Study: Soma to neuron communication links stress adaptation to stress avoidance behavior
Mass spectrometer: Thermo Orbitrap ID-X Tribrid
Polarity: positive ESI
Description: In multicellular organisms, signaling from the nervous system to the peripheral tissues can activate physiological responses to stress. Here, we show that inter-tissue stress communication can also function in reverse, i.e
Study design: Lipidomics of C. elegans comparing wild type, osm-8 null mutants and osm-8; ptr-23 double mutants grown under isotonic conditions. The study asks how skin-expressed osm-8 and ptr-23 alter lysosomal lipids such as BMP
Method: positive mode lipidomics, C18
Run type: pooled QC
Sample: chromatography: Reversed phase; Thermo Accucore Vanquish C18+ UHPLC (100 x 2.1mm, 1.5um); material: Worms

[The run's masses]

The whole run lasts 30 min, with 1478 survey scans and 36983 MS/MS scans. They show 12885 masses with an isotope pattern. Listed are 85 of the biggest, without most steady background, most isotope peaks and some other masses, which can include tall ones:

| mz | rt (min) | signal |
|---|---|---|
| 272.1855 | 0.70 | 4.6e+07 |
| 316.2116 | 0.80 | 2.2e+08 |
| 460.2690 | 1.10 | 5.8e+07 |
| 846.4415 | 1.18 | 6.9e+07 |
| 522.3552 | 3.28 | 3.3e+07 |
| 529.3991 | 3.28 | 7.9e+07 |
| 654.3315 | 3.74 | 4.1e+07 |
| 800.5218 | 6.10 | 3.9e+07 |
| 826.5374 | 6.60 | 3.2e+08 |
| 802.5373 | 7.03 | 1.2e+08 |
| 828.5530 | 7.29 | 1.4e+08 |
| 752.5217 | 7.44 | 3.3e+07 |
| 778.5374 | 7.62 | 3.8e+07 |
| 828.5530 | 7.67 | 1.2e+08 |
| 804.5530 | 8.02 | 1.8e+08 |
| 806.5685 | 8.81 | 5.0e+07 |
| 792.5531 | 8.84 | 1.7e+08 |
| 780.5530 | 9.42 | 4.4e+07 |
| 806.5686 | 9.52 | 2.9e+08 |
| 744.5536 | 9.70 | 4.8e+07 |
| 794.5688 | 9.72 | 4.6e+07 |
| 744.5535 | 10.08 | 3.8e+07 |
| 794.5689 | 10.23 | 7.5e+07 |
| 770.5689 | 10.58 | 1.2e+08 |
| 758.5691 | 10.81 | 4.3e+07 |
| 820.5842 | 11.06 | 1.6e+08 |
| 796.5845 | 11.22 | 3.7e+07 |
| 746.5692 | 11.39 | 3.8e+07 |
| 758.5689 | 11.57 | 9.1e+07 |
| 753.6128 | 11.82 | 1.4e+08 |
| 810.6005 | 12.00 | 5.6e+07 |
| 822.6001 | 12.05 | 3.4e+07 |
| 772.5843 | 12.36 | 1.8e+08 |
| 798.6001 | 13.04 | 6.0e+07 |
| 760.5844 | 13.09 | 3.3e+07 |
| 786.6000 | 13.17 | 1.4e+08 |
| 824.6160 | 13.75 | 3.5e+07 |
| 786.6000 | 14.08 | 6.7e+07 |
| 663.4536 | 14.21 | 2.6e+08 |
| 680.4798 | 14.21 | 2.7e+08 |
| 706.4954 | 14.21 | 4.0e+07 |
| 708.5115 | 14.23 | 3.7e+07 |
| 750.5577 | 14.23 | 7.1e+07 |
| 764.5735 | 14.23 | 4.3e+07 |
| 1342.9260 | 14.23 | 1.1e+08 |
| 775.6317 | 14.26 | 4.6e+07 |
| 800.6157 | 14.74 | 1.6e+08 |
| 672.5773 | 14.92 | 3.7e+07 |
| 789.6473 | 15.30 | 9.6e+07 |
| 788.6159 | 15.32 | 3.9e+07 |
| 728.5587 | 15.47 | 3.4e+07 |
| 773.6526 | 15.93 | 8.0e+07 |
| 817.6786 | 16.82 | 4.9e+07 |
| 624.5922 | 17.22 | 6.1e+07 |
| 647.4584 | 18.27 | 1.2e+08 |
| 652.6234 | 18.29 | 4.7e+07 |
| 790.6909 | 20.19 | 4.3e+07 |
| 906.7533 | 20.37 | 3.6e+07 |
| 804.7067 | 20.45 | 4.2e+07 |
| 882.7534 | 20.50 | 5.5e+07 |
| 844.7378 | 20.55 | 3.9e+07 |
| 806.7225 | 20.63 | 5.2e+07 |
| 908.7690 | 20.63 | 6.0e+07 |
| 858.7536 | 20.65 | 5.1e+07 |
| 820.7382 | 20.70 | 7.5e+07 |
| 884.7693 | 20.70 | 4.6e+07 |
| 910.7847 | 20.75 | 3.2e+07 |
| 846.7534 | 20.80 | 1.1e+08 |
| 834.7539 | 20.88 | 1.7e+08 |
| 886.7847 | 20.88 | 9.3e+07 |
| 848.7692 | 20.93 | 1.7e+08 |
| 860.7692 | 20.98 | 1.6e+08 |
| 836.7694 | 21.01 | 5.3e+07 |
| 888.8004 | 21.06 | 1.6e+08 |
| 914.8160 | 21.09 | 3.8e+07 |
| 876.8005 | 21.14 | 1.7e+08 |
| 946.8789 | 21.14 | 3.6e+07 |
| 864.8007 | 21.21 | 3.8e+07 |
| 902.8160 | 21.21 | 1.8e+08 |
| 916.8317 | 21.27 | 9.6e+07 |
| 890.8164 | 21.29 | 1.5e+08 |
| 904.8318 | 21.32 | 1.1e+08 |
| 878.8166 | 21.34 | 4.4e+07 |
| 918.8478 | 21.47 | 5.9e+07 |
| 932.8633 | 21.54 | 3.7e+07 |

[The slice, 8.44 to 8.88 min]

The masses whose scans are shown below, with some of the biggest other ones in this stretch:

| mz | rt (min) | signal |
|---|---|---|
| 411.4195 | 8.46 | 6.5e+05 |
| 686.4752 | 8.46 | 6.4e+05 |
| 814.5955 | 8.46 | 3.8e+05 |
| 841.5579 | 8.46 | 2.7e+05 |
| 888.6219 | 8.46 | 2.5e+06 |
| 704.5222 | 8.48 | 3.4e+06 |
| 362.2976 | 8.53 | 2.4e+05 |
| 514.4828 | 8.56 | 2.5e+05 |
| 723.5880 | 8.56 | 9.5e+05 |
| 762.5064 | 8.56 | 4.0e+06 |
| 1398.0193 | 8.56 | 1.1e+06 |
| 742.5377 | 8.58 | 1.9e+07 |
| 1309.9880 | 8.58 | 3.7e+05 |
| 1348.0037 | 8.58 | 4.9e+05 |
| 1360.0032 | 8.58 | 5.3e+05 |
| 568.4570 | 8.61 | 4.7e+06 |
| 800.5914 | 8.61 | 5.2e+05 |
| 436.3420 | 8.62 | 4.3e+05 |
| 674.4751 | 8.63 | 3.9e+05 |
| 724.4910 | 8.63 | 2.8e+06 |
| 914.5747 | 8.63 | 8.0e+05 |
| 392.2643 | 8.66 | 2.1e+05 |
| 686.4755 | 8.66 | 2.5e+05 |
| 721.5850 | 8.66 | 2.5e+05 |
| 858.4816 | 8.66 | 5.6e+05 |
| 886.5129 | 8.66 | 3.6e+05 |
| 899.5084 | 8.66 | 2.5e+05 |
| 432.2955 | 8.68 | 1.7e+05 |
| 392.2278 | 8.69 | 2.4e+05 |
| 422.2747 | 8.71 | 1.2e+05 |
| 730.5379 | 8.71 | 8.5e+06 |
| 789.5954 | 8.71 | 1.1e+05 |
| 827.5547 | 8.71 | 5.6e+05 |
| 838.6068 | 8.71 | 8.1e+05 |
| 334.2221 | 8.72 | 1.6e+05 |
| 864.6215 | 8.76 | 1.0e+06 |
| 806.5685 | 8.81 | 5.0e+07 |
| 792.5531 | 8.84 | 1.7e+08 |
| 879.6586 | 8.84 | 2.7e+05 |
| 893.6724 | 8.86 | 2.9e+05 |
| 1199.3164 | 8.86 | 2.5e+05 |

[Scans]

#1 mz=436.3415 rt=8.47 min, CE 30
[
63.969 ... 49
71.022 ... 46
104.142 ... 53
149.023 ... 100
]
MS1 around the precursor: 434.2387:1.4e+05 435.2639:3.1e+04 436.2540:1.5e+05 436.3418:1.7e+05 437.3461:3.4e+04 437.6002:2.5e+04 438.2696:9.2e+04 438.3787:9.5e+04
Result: Ion formula C26H46NO4+; adduct and structure open. This scan alone may not settle the call. Some main peaks are unassigned, so the spectrum may be mixed.

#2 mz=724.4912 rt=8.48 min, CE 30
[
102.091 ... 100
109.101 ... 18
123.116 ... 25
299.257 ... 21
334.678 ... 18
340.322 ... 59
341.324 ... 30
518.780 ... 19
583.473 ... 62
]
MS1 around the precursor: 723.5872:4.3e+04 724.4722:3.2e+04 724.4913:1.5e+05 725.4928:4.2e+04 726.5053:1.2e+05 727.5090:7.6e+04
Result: Level 3: PE 35:5 | C40H70NO8P | [M+H]+. Only the total of carbons and double bonds is known.
Peak assignments:
  m/z 299.257 C18H35O3+
  m/z 123.116 C9H15+
  m/z 109.101 C8H13+
  m/z 102.091 C5H12NO+

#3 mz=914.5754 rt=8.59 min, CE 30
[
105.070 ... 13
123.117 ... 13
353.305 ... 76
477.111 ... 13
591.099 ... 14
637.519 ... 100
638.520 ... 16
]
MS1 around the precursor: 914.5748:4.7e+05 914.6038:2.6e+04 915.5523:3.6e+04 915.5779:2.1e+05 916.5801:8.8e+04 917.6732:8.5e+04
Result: [M+NH4]+ of PI 39:6, C48H81O13P (rule-based lipid annotation).
Peak assignments:
  m/z 637.519 C42H69O4+
  m/z 353.305 C22H41O3+
  m/z 123.117 C9H15+
  m/z 105.070 C8H9+

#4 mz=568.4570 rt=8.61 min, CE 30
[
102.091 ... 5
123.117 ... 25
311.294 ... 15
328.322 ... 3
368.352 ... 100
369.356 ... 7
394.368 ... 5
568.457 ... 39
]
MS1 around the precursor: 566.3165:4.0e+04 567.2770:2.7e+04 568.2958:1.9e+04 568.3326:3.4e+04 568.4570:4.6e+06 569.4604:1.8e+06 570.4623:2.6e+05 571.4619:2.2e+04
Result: Tentative composition C33H62NO6+. Estimated probability 0.85.
Peak assignments:
  m/z 568.457 precursor
  m/z 394.368 C25H48NO2+
  m/z 368.352 C23H46NO2+
  m/z 311.294 C20H39O2+
  m/z 123.117 C9H15+
  m/z 102.091 C5H12NO+

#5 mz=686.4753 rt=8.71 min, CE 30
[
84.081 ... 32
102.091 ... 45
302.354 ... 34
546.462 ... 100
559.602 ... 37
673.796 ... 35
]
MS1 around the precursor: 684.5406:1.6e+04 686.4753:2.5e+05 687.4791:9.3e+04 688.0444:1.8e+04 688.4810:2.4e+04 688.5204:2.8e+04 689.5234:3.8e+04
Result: Probably PE 32:3, C37H68NO8P, as [M+H]+. This scan alone may not settle the call. Estimated probability 0.77.
Peak assignments:
  m/z 546.462 C31H65NO4P+
  m/z 102.091 C5H12NO+
  m/z 84.081 C5H10N+

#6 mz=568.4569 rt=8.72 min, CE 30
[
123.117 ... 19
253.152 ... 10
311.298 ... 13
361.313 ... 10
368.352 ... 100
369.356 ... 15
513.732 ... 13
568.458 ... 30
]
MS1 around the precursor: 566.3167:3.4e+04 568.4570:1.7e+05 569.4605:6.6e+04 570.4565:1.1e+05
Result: C33H62NO6+; most likely C33H61NO6 as [M+H]+. No structure assigned. Estimated probability 0.82.
Ranked candidates for C33H61NO6 [M+H]+:
  CCCCCCCCCCCCCCCCCC(=O)OCCN1C(C)(C)CC(OC(=O)CCC(=O)O)CC1(C)C (in silico) (0.21)
  none of these (0.79)
Peak assignments:
  m/z 568.458 precursor
  m/z 368.352 C23H46NO2+
  m/z 123.117 C9H15+

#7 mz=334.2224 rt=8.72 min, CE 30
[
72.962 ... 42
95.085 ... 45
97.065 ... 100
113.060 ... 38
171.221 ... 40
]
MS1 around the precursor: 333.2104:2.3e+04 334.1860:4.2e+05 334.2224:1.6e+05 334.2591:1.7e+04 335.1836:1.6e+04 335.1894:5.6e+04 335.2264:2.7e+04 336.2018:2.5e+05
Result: Tentative composition C16H32NO6+. Estimated probability 0.85. The spectrum may be mixed.
Peak assignments:
  m/z 113.060 C6H9O2+
  m/z 97.065 C6H9O+
  m/z 95.085 C7H11+

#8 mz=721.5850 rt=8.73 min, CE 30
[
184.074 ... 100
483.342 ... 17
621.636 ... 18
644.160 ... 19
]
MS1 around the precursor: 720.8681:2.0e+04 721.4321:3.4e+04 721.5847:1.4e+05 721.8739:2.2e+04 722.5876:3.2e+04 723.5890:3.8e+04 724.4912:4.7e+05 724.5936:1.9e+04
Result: Tentative composition C39H82N2O7P+. Estimated probability 0.72.
Peak assignments:
  m/z 184.074 C5H15NO4P+

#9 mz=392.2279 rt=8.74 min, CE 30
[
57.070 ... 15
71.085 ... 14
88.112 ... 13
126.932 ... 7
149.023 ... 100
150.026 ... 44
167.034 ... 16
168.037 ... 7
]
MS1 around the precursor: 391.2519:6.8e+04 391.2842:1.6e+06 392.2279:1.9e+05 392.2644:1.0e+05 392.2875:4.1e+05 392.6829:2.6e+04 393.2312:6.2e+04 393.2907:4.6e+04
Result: Tentative composition C18H34NO8+. Another ion of the same compound would help confirm this. Estimated probability 0.59. The spectrum may be mixed.
Peak assignments:
  m/z 167.034 C8H7O4+
  m/z 149.023 C8H5O3+
  m/z 88.112 C5H14N+
  m/z 71.085 C5H11+
  m/z 57.070 C4H9+

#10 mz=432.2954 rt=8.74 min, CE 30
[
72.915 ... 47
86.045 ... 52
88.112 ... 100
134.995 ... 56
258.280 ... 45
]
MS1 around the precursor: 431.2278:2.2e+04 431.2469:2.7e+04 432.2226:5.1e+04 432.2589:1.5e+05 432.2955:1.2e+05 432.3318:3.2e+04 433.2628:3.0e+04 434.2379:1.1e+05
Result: Tentative composition C22H42NO7+. This scan alone may not settle the call. Estimated probability 0.71. The spectrum may be mixed.
Peak assignments:
  m/z 88.112 C5H14N+

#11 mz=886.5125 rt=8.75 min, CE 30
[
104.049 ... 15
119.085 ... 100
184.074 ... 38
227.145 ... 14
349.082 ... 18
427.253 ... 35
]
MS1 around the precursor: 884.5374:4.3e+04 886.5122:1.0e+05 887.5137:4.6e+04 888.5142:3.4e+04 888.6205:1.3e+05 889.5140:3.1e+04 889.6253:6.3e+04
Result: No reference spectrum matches. No confident formula. Low-mass fragments fit 119.085 C9H11+, 104.049 C7H6N+.

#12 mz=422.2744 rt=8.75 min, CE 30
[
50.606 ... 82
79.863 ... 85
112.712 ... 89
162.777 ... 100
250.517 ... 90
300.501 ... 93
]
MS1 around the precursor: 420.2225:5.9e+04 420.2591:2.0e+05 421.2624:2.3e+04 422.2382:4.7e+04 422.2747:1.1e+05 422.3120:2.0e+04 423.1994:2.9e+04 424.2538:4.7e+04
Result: Tentative composition C20H40NO8+. Another ion of the same compound would help confirm this. Some main peaks are unassigned, so the spectrum may be mixed.

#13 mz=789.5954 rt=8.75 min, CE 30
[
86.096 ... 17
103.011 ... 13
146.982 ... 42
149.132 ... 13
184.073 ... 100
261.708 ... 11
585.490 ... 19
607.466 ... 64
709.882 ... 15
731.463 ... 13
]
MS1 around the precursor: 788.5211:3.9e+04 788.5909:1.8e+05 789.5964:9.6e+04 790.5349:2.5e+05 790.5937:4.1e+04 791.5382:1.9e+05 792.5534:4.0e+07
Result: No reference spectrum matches. No confident formula. Low-mass fragments fit 149.132 C11H17+, 86.096 C5H12N+.

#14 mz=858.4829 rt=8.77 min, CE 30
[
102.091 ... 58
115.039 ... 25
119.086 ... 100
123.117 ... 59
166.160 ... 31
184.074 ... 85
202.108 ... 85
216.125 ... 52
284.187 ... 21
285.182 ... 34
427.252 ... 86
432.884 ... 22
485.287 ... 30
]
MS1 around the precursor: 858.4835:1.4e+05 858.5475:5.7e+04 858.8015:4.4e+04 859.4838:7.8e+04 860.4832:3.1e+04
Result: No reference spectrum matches. No confident formula. Low-mass fragments fit 123.117 C9H15+, 119.086 C9H11+, 115.039 C5H7O3+, 102.091 C5H12NO+.

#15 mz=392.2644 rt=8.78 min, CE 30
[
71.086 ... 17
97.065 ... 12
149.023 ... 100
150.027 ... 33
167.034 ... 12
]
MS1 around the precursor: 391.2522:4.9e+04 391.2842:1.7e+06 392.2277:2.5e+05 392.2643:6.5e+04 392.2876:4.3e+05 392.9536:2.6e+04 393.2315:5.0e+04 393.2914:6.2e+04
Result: Tentative composition C19H38NO7+. This spectrum alone may not be enough to confirm it. Estimated probability 0.62. The spectrum may be mixed.
Peak assignments:
  m/z 167.034 C8H7O4+
  m/z 149.023 C8H5O3+
  m/z 97.065 C6H9O+
  m/z 71.086 C5H11+

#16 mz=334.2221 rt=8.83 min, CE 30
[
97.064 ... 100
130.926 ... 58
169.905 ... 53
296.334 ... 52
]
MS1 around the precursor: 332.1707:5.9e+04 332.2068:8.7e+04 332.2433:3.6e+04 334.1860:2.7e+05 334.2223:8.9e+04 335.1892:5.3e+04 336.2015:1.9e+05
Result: Tentative composition C16H32NO6+. This scan alone may not settle the call. Some main peaks are unassigned, so the spectrum may be mixed. The spectrum may be mixed.

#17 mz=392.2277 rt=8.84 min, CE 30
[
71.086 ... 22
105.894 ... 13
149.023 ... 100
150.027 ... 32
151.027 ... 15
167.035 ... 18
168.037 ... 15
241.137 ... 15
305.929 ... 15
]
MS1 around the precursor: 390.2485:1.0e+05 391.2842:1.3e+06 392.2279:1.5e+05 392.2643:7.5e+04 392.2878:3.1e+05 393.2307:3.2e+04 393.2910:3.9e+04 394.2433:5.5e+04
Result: Tentative composition C18H34NO8+. This spectrum alone may not be enough to confirm it. The spectrum may be mixed.

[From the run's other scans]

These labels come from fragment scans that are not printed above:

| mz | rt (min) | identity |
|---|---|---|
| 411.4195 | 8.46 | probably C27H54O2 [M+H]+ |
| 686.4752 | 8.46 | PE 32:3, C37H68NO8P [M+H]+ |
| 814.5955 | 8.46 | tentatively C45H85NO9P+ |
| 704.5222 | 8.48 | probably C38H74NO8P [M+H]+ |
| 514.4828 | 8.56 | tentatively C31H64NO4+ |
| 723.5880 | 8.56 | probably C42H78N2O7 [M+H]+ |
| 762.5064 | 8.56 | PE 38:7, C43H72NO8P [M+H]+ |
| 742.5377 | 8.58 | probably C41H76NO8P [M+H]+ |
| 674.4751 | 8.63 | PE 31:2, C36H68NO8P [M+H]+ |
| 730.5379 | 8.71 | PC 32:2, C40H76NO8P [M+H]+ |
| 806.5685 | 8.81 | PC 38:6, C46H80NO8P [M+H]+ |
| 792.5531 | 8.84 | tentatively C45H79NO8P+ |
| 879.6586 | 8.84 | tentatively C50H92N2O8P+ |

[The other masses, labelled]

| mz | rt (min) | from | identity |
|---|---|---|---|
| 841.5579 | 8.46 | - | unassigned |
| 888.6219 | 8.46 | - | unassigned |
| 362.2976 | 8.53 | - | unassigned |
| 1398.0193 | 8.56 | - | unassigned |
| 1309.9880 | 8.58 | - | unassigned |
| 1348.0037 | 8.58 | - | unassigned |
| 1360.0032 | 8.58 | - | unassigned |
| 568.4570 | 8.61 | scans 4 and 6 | probably C33H61NO6 [M+H]+ |
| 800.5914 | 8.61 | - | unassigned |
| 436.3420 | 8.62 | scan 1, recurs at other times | probably C26H46NO4+ (the spectrum may be mixed) (perhaps background, or a peak's tail) |
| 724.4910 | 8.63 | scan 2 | PE 35:5, C40H70NO8P [M+H]+ |
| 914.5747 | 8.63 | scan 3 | PI 39:6, C48H81O13P [M+NH4]+ |
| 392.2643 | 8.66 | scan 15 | tentatively C19H38NO7+ (the spectrum may be mixed) |
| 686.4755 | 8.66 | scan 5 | likely PE 32:3, C37H68NO8P [M+H]+ |
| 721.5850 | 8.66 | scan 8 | tentatively C39H82N2O7P+ |
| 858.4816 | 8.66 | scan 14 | unassigned |
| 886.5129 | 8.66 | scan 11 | unassigned |
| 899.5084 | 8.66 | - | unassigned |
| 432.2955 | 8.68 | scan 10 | tentatively C22H42NO7+ (the spectrum may be mixed) |
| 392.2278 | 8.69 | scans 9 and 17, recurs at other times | tentatively C18H34NO8+ (the spectrum may be mixed) (perhaps background, or a peak's tail) |
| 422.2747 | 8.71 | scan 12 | tentatively C20H40NO8+ (the spectrum may be mixed) |
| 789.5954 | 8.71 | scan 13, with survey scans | probably an isotope peak of 788.5910 |
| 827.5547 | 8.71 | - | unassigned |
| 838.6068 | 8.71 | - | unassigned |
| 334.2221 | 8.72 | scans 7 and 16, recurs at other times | tentatively C16H32NO6+ (the spectrum may be mixed) (perhaps background, or a peak's tail) |
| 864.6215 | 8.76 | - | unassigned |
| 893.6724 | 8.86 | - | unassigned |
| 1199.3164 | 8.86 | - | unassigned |